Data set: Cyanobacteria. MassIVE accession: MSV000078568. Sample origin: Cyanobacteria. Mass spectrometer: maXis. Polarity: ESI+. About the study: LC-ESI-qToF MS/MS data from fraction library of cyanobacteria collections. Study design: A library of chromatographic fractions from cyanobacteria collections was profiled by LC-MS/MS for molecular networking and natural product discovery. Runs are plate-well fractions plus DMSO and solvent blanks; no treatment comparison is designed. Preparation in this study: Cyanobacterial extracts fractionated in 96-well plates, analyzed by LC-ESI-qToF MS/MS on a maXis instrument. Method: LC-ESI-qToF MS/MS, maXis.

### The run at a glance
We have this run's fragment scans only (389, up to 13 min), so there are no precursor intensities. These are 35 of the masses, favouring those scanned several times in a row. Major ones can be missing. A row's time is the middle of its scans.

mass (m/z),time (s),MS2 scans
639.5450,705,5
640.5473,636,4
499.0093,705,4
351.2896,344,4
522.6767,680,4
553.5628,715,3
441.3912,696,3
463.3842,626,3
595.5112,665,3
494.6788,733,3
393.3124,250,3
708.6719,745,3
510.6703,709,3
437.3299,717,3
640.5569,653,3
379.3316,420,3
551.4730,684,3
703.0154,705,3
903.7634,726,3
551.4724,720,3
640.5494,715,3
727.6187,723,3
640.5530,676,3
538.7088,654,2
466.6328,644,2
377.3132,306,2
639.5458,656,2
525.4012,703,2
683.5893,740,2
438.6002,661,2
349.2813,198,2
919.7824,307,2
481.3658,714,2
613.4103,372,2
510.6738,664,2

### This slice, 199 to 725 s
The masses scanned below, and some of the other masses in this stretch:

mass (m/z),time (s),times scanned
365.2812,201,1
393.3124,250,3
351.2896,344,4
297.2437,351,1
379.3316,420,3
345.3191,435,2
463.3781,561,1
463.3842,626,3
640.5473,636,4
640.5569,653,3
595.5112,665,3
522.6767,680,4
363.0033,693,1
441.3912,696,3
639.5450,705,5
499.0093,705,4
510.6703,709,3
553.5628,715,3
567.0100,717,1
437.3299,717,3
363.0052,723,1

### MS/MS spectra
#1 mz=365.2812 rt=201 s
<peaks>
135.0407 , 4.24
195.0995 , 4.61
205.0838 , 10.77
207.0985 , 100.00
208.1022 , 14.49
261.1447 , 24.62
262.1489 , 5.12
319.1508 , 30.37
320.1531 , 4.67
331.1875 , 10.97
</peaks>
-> Likely Lauramidopropyl betaine, CCCCCCCCCCCC(=O)NCCC[N+](C)(C)CC(=O)[O-] or a close isomer (C19H38N2O3, [M+Na]+). This ion alone may not settle the call. Confidence 0.74.
Annotated peaks: 207.0985 C10H16NaO3+; 135.0407 C6H8NaO2+

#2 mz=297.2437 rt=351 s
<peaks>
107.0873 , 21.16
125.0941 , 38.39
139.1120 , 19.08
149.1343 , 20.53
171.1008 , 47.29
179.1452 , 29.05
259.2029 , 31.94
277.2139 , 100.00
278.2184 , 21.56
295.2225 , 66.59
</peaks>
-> Ion formula probably C18H33O3+.

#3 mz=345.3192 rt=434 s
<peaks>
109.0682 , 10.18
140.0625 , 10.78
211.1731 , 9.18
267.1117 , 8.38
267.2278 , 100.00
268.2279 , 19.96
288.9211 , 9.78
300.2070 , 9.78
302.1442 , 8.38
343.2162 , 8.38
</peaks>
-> Ion formula probably C20H42NO3+. The selected precursor is its M+1 isotope peak.

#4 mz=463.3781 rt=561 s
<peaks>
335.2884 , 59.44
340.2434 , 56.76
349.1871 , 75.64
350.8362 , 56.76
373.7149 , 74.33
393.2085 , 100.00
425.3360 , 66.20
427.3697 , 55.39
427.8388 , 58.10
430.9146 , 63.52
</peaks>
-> Ion formula probably C29H51O4+. A better scan would help confirm this. Much of the strong signal is not assigned to this ion.

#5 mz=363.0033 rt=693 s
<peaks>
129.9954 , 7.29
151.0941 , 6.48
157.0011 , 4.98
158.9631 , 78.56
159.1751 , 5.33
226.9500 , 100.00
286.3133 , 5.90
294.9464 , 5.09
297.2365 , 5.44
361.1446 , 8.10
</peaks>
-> Reads as inorganic or metal-containing ion. Confidence 0.80.

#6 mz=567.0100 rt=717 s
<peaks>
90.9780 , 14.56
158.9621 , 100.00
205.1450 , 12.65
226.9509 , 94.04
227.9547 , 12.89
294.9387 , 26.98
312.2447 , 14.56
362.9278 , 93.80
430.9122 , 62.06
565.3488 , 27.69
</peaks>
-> Reads as inorganic or metal-containing ion. A better scan would help confirm this. Confidence 0.70.

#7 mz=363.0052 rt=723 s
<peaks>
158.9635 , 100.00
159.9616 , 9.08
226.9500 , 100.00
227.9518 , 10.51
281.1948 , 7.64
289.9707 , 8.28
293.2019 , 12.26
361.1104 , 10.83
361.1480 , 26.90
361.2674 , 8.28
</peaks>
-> Reads as inorganic or metal-containing ion. Confidence 0.80.

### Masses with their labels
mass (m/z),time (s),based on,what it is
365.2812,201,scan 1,"likely Lauramidopropyl betaine or an isomer, C19H38N2O3 [M+Na]+, usually a lab contaminant"
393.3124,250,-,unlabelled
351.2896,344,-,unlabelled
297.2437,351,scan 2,tentatively C18H33O3+
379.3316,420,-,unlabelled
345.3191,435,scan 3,perhaps an isotope peak of C20H42NO3+
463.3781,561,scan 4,tentatively C29H51O4+ (the spectrum may be mixed)
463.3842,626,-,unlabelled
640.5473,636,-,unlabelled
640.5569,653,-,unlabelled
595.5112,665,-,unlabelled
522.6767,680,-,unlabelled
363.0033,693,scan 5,probably an inorganic or metal-containing ion
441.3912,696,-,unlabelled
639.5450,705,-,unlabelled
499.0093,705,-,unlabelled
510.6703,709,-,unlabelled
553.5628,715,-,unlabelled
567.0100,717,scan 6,probably an inorganic or metal-containing ion
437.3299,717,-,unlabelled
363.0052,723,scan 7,probably an inorganic or metal-containing ion